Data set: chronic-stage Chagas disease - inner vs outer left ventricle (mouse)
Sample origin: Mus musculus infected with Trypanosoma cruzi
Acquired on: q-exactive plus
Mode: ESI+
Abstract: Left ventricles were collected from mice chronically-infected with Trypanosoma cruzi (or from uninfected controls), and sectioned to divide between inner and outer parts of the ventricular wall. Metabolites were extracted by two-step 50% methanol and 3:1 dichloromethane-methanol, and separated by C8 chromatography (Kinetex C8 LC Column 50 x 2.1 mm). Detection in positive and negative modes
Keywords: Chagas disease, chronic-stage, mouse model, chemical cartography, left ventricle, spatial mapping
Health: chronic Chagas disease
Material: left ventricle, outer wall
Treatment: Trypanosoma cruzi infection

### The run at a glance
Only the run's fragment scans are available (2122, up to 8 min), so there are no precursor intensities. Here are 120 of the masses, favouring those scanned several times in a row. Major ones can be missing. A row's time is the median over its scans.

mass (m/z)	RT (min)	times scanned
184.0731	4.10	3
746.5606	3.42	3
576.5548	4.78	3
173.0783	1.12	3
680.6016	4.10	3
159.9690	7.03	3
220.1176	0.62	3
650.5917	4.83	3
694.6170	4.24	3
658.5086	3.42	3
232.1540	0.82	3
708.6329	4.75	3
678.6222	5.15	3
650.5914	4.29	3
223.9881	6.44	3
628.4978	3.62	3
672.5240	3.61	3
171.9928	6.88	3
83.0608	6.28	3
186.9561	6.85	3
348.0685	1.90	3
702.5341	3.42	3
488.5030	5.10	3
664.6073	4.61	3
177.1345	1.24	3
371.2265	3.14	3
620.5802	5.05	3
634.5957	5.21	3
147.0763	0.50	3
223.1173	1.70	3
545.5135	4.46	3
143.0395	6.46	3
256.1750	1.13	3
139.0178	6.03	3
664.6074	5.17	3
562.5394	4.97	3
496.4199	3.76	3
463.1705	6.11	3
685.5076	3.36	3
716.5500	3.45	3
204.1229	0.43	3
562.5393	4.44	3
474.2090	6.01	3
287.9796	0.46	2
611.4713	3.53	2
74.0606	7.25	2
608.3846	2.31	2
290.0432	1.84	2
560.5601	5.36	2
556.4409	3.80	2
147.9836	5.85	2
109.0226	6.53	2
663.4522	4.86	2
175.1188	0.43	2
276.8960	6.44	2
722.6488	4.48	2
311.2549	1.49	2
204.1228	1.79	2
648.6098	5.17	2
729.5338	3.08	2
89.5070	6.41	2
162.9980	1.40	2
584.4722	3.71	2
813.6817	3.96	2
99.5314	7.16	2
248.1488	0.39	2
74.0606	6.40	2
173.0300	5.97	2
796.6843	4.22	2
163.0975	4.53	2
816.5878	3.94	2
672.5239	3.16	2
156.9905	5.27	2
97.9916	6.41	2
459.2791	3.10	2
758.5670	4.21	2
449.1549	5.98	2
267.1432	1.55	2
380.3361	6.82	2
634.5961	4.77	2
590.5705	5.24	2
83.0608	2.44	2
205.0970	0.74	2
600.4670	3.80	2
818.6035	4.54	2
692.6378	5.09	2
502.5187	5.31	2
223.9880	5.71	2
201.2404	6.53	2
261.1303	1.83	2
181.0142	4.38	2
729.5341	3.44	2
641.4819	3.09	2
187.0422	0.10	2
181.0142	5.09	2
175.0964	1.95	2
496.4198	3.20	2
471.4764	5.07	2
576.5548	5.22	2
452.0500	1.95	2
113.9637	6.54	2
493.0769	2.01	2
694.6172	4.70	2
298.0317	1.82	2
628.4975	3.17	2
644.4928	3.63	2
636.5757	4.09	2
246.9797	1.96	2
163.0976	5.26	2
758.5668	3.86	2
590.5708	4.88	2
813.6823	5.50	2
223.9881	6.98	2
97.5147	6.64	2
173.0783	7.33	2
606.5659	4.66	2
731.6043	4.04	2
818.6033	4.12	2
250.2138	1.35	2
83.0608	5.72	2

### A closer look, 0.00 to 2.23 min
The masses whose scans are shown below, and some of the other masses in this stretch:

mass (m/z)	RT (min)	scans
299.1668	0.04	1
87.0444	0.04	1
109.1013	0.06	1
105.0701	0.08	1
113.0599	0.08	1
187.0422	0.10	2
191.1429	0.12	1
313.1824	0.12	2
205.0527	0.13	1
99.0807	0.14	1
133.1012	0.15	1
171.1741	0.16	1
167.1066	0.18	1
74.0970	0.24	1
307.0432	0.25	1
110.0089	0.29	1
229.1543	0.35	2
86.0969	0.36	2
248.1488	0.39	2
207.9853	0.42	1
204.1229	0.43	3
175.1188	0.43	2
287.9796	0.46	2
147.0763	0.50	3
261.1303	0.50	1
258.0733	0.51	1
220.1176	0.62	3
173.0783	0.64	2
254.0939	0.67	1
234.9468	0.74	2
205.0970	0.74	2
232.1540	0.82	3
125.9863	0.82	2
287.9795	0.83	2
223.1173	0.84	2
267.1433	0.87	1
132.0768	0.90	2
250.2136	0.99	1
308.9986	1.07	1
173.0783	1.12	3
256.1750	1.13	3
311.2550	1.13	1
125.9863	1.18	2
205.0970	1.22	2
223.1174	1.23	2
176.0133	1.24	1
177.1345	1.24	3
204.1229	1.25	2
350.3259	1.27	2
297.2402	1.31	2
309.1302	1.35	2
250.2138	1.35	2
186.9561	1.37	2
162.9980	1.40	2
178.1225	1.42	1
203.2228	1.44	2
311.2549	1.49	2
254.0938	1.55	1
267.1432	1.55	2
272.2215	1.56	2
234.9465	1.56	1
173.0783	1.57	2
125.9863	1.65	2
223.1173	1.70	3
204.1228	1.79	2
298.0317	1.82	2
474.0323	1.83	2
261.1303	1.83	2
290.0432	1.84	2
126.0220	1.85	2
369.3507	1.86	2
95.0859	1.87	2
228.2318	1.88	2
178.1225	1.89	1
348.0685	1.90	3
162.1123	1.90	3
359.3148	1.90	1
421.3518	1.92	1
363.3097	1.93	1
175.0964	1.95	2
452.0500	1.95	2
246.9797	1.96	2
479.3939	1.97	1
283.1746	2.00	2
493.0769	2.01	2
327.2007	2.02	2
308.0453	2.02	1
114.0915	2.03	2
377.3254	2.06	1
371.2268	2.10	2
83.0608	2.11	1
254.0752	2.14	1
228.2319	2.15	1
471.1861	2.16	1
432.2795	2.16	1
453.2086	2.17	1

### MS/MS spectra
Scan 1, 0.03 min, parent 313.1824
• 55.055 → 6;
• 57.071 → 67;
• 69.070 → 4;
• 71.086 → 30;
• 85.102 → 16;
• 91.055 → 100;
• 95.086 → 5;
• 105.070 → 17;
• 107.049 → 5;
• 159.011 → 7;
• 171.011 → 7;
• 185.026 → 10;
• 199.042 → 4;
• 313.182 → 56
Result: Composition C17H29O3S+; not identified further. Likely class: Benzene and substituted derivatives.
Fragment ions: 55.055 = C4H7+; 57.071 = C4H9+; 69.070 = C5H9+; 71.086 = C5H11+; 85.102 = C6H13+; 91.055 = C7H7+; 95.086 = C7H11+; 105.070 = C8H9+; 107.049 = C7H7O+; 159.011 = C6H7O3S+; 171.011 = C7H7O3S+; 185.026 = C8H9O3S+; 199.042 = C9H11O3S+; 313.182 = C17H29O3S+ precursor

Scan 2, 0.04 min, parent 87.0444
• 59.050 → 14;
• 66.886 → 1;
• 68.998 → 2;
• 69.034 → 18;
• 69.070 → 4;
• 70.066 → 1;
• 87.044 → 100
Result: C4H7O2+; most likely C4H6O2 as [M+H]+. No structure assigned.
Structure candidates for C4H6O2 [M+H]+, most likely first: 0.06 gamma-Butyrolactone, O=C1CCCO1; 0.03 Cyclopropane carboxylic acid, O=C(O)C1CC1; 0.03 CC(=O)C(C)=O; 0.88 other
Fragment ions: 59.050 = C3H7O+; 69.034 = C4H5O+; 87.044 = C4H7O2+ precursor

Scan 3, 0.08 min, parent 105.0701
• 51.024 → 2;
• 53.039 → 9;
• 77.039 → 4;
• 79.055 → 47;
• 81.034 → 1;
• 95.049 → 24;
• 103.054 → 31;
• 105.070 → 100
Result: Composition C8H9+; not identified further.
Fragment ions: 53.039 = C4H5+; 77.039 = C6H5+; 79.055 = C6H7+; 105.070 = C8H9+ precursor

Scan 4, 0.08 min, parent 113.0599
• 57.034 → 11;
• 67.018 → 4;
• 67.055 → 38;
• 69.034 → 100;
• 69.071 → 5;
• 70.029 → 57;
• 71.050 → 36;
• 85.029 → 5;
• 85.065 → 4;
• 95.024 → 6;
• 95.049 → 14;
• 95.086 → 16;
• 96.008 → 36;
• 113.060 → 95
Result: Composition C6H9O2+; not identified further.
Structure candidates for C6H10O3 [M+H-H2O]+, most likely first: 0.14 (Hydroxyethyl)methacrylate, C=C(C)C(=O)OCCO; 0.86 other
Fragment ions: 57.034 = C3H5O+; 67.018 = C4H3O+; 67.055 = C5H7+; 69.034 = C4H5O+; 69.071 = C5H9+; 71.050 = C4H7O+; 85.029 = C4H5O2+; 85.065 = C5H9O+; 95.049 = C6H7O+; 113.060 = C6H9O2+ precursor

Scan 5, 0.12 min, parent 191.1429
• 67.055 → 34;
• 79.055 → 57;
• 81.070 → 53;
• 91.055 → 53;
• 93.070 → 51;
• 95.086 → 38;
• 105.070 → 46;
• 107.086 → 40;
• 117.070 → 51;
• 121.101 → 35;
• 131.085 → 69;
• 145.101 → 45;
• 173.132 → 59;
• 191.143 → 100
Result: Composition C13H19O+; not identified further.
Fragment ions: 67.055 = C5H7+; 79.055 = C6H7+; 81.070 = C6H9+; 91.055 = C7H7+; 93.070 = C7H9+; 95.086 = C7H11+; 105.070 = C8H9+; 107.086 = C8H11+; 117.070 = C9H9+; 121.101 = C9H13+; 131.085 = C10H11+; 145.101 = C11H13+; 173.132 = C13H17+; 191.143 = C13H19O+ precursor

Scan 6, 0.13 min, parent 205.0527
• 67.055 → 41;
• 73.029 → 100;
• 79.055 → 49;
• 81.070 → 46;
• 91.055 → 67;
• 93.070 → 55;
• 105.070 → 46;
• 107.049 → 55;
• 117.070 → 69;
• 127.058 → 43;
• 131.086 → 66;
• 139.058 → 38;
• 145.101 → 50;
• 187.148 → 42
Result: Composition C8H13O4S+; not identified further. Another ion of the same compound would help confirm this.
Fragment ions: 67.055 = C5H7+; 73.029 = C3H5O2+; 79.055 = C6H7+; 81.070 = C6H9+; 91.055 = C7H7+; 93.070 = C7H9+; 105.070 = C8H9+; 107.049 = C7H7O+; 127.058 = C7H11S+

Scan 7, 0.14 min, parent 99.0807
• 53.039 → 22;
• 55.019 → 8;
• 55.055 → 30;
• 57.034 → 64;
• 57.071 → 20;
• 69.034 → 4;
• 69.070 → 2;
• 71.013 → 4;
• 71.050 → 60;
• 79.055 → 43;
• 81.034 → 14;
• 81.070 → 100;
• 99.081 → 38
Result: C6H11O+; most likely C6H10O as [M+H]+. No structure assigned. Likely class: Organooxygen compounds.
Structure candidates for C6H10O [M+H]+, most likely first: 0.31 hexenal, CCCC=CC=O; 0.13 Cyclohexanone, O=C1CCCCC1; 0.04 4-hexen-3-one, CC=CC(=O)CC; 0.52 other
Fragment ions: 53.039 = C4H5+; 55.019 = C3H3O+; 55.055 = C4H7+; 57.034 = C3H5O+; 57.071 = C4H9+; 71.050 = C4H7O+; 81.070 = C6H9+; 99.081 = C6H11O+ precursor

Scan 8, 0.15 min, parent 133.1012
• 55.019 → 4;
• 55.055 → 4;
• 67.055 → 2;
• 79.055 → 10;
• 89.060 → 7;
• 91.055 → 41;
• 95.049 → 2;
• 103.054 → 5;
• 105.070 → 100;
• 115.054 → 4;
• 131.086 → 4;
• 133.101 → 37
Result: Composition C10H13+; not identified further.
Fragment ions: 79.055 = C6H7+; 91.055 = C7H7+; 103.054 = C8H7+; 105.070 = C8H9+

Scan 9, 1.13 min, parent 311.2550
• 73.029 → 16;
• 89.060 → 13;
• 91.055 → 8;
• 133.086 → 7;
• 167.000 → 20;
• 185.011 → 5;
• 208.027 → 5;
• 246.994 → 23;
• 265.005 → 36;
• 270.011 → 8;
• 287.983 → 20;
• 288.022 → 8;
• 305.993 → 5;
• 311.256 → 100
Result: Fragments with one fitting formula: 91.055 C7H7+, 89.060 C4H9O2+, 73.029 C3H5O2+. Often a marker: 91.055 (benzyl or tropylium), 89.060 (polyethylene glycol unit); isomers are possible.

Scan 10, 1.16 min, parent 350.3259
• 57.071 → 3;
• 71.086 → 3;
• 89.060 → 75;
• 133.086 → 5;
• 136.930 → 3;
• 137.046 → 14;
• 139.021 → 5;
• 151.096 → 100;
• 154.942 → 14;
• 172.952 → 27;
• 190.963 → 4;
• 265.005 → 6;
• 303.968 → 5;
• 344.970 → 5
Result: [M+NH4]+ of C19H40O4; a weak lead is 2-[2-(2-tridecoxyethoxy)ethoxy]ethanol, CCCCCCCCCCCCCOCCOCCOCCO or something close to it. Likely class: Organooxygen compounds.
Fragment ions: 151.096 = C6H15O4+

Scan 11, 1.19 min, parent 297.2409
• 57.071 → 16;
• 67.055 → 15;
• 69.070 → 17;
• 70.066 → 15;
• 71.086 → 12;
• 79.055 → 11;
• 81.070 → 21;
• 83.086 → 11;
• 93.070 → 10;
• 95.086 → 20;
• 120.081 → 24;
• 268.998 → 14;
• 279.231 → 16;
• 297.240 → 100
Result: Neutral losses: H2O to 279.231. Fragments with one fitting formula: 95.086 C7H11+, 93.070 C7H9+, 83.086 C6H11+, 81.070 C6H9+, 79.055 C6H7+, 71.086 C5H11+, 70.066 C4H8N+, 69.070 C5H9+, 67.055 C5H7+, 57.071 C4H9+. Often a marker: 70.066 (proline immonium); isomers are possible.

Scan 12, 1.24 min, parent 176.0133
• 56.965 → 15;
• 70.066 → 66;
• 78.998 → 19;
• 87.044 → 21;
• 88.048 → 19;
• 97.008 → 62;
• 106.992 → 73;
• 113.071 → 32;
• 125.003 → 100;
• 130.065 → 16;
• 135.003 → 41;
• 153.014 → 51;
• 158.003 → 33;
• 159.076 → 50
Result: Neutral losses: H2O to 158.003.

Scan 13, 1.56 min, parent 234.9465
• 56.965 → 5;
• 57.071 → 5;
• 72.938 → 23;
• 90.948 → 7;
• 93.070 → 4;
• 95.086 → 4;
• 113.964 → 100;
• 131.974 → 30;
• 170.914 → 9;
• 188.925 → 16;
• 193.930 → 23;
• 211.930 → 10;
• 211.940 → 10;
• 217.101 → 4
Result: Reads as inorganic or metal-containing ion.

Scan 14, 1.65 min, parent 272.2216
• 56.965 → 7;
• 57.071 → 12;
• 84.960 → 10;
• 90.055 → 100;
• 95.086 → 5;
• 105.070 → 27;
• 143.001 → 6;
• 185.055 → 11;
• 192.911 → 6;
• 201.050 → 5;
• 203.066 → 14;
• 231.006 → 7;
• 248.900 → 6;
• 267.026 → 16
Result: C15H30NO3+; most likely C15H29NO3 as [M+H]+. No structure assigned. Likely class: Carboxylic acids and derivatives.
Structure candidates for C15H29NO3 [M+H]+, most likely first: 0.06 2-(dodecanoylamino)propanoic acid, CCCCCCCCCCCC(=O)NC(C)C(=O)O; 0.05 N-Dodecanoyl-N-methylglycine, CCCCCCCCCCCC(=O)N(C)CC(=O)O; 0.89 other
Fragment ions: 57.071 = C4H9+; 90.055 = C3H8NO2+; 95.086 = C7H11+; 105.070 = C8H9+

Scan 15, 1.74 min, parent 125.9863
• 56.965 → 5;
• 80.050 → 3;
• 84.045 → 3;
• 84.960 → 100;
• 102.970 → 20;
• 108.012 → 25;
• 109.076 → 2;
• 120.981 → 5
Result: Reads as calcium adduct ion (CaC3H4NO2+).

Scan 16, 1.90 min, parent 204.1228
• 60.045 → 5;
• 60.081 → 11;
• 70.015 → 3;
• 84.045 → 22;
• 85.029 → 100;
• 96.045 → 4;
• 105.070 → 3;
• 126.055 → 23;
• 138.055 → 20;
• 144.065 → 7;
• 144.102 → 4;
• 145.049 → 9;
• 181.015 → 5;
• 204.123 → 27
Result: Composition C9H18NO4+; not identified further. Likely class: Fatty Acyls.
Fragment ions: 60.045 = C2H6NO+; 60.081 = C3H10N+; 84.045 = C4H6NO+; 85.029 = C4H5O2+; 126.055 = C6H8NO2+; 138.055 = C7H8NO2+; 144.065 = C6H10NO3+; 145.049 = C6H9O4+; 204.123 = C9H18NO4+ precursor

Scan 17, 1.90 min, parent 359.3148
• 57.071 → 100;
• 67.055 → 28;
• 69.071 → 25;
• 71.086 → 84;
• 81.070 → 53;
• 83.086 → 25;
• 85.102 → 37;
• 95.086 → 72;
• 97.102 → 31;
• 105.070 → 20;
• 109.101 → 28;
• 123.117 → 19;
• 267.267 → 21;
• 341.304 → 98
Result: Lipid MG 18:0 (C21H42O4, [M+H]+), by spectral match. (monoacylglycerol).
Fragment ions: 57.071 = C4H9+; 67.055 = C5H7+; 69.071 = C5H9+; 71.086 = C5H11+; 81.070 = C6H9+; 83.086 = C6H11+; 85.102 = C6H13+; 95.086 = C7H11+; 97.102 = C7H13+; 109.101 = C8H13+; 123.117 = C9H15+; 341.304 = C21H41O3+

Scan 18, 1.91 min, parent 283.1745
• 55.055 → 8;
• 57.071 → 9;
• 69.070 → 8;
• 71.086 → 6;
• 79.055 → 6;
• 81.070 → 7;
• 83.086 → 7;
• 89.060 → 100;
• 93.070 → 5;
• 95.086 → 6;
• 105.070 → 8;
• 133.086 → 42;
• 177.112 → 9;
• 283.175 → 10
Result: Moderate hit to Hexaethylene glycol, OCCOCCOCCOCCOCCOCCO; C12H26O7 as [M+H]+. The formula is firmer than the structure. Class: Organic oxygen compounds / Organooxygen compounds.
Fragment ions: 89.060 = C4H9O2+; 283.175 = C12H27O7+ precursor

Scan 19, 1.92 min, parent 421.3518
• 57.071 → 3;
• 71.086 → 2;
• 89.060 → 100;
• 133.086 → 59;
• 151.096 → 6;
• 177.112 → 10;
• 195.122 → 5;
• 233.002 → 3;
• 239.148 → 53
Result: C23H49O6+; most likely C23H48O6 as [M+H]+. No structure assigned. Likely class: Organooxygen compounds.
Structure candidates for C23H48O6 [M+H]+, most likely first: 0.16 2-[2-[2-[2-(2-tridecoxyethoxy)ethoxy]ethoxy]ethoxy]ethanol, CCCCCCCCCCCCCOCCOCCOCCOCCOCCO; 0.08 CCCCCCCCCCCC(C)OCCOCCOCCOCCOCCO (in silico); 0.76 other
Fragment ions: 151.096 = C6H15O4+; 195.122 = C8H19O5+; 239.148 = C10H23O6+

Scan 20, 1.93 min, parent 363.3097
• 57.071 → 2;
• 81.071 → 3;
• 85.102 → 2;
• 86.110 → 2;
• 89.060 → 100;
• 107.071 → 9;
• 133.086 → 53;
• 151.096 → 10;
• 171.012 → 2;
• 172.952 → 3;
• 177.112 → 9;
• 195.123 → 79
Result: C20H43O5+; most likely C20H42O5 as [M+H]+. No structure assigned. Likely class: Organooxygen compounds.
Fragment ions: 107.071 = C4H11O3+; 151.096 = C6H15O4+; 195.123 = C8H19O5+

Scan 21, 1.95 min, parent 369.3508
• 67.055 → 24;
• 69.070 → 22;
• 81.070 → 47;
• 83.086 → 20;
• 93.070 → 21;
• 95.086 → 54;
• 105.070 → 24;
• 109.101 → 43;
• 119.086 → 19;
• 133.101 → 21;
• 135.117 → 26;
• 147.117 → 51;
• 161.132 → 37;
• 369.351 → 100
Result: Composition C27H45+; not identified further. Likely class: Steroids and steroid derivatives.
Fragment ions: 67.055 = C5H7+; 69.070 = C5H9+; 81.070 = C6H9+; 83.086 = C6H11+; 93.070 = C7H9+; 95.086 = C7H11+; 105.070 = C8H9+; 109.101 = C8H13+; 119.086 = C9H11+; 135.117 = C10H15+; 147.117 = C11H15+; 161.132 = C12H17+; 369.351 = C27H45+ precursor

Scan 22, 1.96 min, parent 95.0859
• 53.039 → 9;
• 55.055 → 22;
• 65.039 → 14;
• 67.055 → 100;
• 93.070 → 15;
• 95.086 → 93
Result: Composition C7H11+; not identified further.
Fragment ions: 53.039 = C4H5+; 55.055 = C4H7+; 65.039 = C5H5+; 67.055 = C5H7+; 95.086 = C7H11+ precursor

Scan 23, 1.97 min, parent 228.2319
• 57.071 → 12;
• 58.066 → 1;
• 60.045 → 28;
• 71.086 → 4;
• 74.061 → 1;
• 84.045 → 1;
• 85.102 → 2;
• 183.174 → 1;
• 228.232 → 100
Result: C14H30NO+; most likely C14H29NO as [M+H]+. No structure assigned.
Structure candidates for C14H29NO [M+H]+, most likely first: 0.32 N-dodecylacetamide, CCCCCCCCCCCCNC(C)=O; 0.68 other
Fragment ions: 57.071 = C4H9+; 60.045 = C2H6NO+; 71.086 = C5H11+; 85.102 = C6H13+; 228.232 = C14H30NO+ precursor

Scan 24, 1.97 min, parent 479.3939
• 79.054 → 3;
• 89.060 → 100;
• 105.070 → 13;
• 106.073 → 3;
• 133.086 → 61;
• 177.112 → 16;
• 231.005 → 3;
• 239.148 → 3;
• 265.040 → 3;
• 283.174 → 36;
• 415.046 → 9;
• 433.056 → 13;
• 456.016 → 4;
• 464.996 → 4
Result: C26H55O7+; most likely C26H54O7 as [M+H]+. No structure assigned. Likely class: Organooxygen compounds.
Structure candidates for C26H54O7 [M+H]+, most likely first: 0.29 3,6,9,12,15,18-Hexaoxadotriacontan-1-ol, CCCCCCCCCCCCCCOCCOCCOCCOCCOCCOCCO; 0.05 CCCCCCCCCCCCC(C)OCCOCCOCCOCCOCCOCCO (in silico); 0.66 other
Fragment ions: 105.070 = C8H9+

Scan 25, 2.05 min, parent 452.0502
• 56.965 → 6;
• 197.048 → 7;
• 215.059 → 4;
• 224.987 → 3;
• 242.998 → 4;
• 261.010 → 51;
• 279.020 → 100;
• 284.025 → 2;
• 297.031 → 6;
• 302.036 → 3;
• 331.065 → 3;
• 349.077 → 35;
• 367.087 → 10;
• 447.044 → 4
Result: Tentative formulas, best first: C15H20NO11P2+, score 0.10.

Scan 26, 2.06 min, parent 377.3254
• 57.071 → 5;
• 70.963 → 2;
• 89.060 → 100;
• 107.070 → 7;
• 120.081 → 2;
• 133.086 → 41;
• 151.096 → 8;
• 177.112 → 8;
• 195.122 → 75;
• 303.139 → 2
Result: C21H45O5+; most likely C21H44O5 as [M+H]+. No structure assigned. Likely class: Organooxygen compounds.
Structure candidates for C21H44O5 [M+H]+, most likely first: 0.46 2-[2-[2-(2-tridecoxyethoxy)ethoxy]ethoxy]ethanol, CCCCCCCCCCCCCOCCOCCOCCOCCO; 0.03 2-[2-[2-[2-(11-methyldodecoxy)ethoxy]ethoxy]ethoxy]ethanol, CC(C)CCCCCCCCCCOCCOCCOCCOCCO; 0.51 other
Fragment ions: 57.071 = C4H9+; 107.070 = C4H11O3+; 151.096 = C6H15O4+; 195.122 = C8H19O5+

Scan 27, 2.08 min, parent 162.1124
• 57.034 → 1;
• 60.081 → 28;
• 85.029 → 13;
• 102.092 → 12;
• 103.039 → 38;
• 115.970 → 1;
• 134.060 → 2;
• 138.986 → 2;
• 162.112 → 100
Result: Composition C7H16NO3+; not identified further.
Fragment ions: 60.081 = C3H10N+; 85.029 = C4H5O2+; 102.092 = C5H12NO+; 103.039 = C4H7O3+; 162.112 = C7H16NO3+ precursor

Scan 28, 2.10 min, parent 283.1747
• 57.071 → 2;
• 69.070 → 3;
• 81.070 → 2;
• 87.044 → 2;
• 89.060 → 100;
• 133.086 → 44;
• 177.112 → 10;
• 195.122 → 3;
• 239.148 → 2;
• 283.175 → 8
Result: [M+H]+, C12H26O7, OCCOCCOCCOCCOCCOCCO, Hexaethylene glycol [level 2]. Compound class: Organic oxygen compounds > Organooxygen compounds.
Fragment ions: 87.044 = C4H7O2+; 89.060 = C4H9O2+; 195.122 = C8H19O5+; 239.148 = C10H23O6+; 283.175 = C12H27O7+ precursor

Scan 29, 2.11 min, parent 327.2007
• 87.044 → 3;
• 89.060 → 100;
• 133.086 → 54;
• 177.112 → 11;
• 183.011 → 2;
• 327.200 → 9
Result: Composition C14H31O8+; not identified further. Likely class: Organooxygen compounds.
Fragment ions: 89.060 = C4H9O2+; 327.200 = C14H31O8+ precursor

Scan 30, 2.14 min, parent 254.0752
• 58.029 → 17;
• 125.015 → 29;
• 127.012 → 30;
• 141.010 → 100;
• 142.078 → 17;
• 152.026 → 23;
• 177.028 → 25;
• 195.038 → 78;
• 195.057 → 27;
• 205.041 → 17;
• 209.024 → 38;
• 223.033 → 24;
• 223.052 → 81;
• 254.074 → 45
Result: Neutral losses: CH5N to 223.033. Fragments with one fitting formula: 58.029 C2H4NO+.

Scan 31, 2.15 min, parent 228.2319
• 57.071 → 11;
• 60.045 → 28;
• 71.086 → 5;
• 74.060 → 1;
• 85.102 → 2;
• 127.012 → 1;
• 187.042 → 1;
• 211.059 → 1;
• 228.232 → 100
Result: C14H30NO+; most likely C14H29NO as [M+H]+. No structure assigned.
Structure candidates for C14H29NO [M+H]+, most likely first: 0.32 N-dodecylacetamide, CCCCCCCCCCCCNC(C)=O; 0.68 other
Fragment ions: 57.071 = C4H9+; 60.045 = C2H6NO+; 71.086 = C5H11+; 85.102 = C6H13+; 228.232 = C14H30NO+ precursor

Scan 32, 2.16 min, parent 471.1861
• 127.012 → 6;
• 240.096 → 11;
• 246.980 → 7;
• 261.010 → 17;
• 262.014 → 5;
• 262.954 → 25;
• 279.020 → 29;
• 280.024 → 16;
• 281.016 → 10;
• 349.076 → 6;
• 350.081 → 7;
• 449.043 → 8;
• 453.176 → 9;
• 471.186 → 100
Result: Neutral losses: H2O to 453.176.

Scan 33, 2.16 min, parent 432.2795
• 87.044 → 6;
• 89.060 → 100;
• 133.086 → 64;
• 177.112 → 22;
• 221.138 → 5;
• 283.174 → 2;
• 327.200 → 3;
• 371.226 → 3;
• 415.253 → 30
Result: [M+NH4]+ of C18H38O10, probably Nonaethylene glycol, OCCOCCOCCOCCOCCOCCOCCOCCOCCO. Likely class: Organooxygen compounds.
Structure candidates for C18H38O10 [M+NH4]+, most likely first: 0.88 Nonaethylene glycol, OCCOCCOCCOCCOCCOCCOCCOCCOCCO; 0.12 other
Fragment ions: 87.044 = C4H7O2+; 89.060 = C4H9O2+; 221.138 = C10H21O5+; 415.253 = C18H39O10+

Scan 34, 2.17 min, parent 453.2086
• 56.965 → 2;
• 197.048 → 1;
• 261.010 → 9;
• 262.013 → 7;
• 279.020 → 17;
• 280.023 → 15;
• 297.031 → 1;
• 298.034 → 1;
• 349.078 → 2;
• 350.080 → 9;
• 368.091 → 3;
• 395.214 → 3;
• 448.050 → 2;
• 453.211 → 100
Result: Appears at about the same time as scan 33, and together they fit one molecule, C18H38O10, as [M+NH4]+ there and [M+K]+ here. That would make the ion C18H38KO10+.

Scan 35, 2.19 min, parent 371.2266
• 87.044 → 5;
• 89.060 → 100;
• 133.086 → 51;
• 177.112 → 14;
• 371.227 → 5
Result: Octaethylene glycol, OCCOCCOCCOCCOCCOCCOCCOCCO or a close isomer (C16H34O9, [M+H]+). Likely class: Organooxygen compounds.
Structure candidates for C16H34O9 [M+H]+, most likely first: 0.46 Octaethylene glycol, OCCOCCOCCOCCOCCOCCOCCOCCO; 0.54 other
Fragment ions: 87.044 = C4H7O2+; 89.060 = C4H9O2+; 371.227 = C16H35O9+ precursor

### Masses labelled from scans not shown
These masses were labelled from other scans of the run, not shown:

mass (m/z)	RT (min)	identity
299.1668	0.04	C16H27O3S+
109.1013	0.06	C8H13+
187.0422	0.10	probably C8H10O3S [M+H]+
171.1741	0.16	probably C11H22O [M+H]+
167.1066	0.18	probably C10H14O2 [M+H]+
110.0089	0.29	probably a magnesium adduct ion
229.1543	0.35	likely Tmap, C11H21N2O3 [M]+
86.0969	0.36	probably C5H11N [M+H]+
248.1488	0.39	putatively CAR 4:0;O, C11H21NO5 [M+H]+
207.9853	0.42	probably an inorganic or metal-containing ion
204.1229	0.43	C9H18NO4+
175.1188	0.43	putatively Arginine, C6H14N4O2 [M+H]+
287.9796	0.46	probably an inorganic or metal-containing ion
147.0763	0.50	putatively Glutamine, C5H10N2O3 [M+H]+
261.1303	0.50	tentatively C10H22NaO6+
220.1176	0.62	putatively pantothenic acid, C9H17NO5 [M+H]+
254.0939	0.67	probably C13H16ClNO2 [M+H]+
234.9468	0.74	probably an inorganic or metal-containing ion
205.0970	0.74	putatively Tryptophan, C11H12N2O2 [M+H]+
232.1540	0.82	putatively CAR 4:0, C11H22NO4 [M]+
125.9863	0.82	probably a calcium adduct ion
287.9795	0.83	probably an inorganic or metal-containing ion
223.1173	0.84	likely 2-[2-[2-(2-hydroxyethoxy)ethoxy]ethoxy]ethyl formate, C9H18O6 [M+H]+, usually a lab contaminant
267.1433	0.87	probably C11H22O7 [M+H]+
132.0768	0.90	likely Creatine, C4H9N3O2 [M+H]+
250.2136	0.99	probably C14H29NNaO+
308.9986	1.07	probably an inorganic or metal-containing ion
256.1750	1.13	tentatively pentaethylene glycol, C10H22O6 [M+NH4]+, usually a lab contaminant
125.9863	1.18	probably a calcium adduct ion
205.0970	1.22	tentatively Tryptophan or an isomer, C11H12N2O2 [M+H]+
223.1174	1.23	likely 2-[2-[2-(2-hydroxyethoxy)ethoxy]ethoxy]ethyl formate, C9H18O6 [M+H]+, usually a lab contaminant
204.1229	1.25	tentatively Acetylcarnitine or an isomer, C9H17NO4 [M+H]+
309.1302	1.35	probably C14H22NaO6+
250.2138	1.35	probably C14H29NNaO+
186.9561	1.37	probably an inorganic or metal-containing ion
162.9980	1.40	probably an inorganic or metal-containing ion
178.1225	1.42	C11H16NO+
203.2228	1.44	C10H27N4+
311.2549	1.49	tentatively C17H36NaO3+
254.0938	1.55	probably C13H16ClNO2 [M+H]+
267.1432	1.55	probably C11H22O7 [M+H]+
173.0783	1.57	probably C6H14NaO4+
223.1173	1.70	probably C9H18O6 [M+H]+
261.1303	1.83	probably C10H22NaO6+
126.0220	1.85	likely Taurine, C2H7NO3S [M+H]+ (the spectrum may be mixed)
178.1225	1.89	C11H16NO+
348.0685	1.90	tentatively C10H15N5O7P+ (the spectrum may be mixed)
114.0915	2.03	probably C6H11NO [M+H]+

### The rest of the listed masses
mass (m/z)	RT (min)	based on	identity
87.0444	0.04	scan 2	probably C4H6O2 [M+H]+
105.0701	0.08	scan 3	C8H9+
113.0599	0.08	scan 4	C6H9O2+
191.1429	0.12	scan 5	C13H19O+
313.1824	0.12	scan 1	C17H29O3S+
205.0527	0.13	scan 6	probably C8H13O4S+
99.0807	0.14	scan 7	probably C6H10O [M+H]+
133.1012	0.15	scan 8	C10H13+
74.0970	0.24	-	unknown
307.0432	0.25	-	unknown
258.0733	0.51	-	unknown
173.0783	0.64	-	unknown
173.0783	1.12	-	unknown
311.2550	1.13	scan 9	unknown
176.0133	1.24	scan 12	unknown
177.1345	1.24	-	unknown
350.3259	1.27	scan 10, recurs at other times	tentatively 2-[2-(2-tridecoxyethoxy)ethoxy]ethanol or an isomer, C19H40O4 [M+NH4]+, usually a lab contaminant (perhaps background, or a peak's tail)
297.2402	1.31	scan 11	unknown
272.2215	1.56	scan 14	probably C15H29NO3 [M+H]+
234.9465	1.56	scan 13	probably an inorganic or metal-containing ion
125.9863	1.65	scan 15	probably a calcium adduct ion
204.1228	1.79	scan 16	C9H18NO4+
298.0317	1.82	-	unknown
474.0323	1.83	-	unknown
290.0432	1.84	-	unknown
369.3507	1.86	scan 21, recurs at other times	C27H45+ (perhaps background, or a peak's tail)
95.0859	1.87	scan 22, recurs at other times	C7H11+ (perhaps background, or a peak's tail)
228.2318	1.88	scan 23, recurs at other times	probably C14H29NO [M+H]+ (perhaps background, or a peak's tail)
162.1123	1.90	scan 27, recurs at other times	C7H16NO3+ (perhaps background, or a peak's tail)
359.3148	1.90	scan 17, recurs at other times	putatively MG 18:0, C21H42O4 [M+H]+ (perhaps background, or a peak's tail)
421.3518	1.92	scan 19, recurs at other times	probably C23H48O6 [M+H]+ (perhaps background, or a peak's tail)
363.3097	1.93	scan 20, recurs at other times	probably C20H42O5 [M+H]+ (perhaps background, or a peak's tail)
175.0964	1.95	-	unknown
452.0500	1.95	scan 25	unknown
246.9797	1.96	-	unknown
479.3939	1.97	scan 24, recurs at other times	probably C26H54O7 [M+H]+ (perhaps background, or a peak's tail)
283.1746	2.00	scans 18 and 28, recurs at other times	putatively Hexaethylene glycol, C12H26O7 [M+H]+, usually a lab contaminant (perhaps background, or a peak's tail)
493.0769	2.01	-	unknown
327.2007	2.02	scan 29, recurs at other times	C14H31O8+ (perhaps background, or a peak's tail)
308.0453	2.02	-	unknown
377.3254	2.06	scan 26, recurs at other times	probably C21H44O5 [M+H]+ (perhaps background, or a peak's tail)
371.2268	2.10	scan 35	Octaethylene glycol or an isomer, C16H34O9 [M+H]+, usually a lab contaminant
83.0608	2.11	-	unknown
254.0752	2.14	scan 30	unknown
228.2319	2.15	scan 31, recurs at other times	probably C14H29NO [M+H]+ (perhaps background, or a peak's tail)
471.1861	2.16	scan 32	unknown
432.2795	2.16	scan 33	likely Nonaethylene glycol, C18H38O10 [M+NH4]+, usually a lab contaminant
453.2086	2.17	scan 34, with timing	probably [M+K]+ of the molecule that gives 432.2795 (likely Nonaethylene glycol), usually a lab contaminant

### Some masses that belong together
- At 2.16 min, 2 masses probably come from one molecule, likely Nonaethylene glycol (C18H38O10), usually a lab contaminant: 432.2795 [M+NH4]+ and 453.2086 [M+K]+.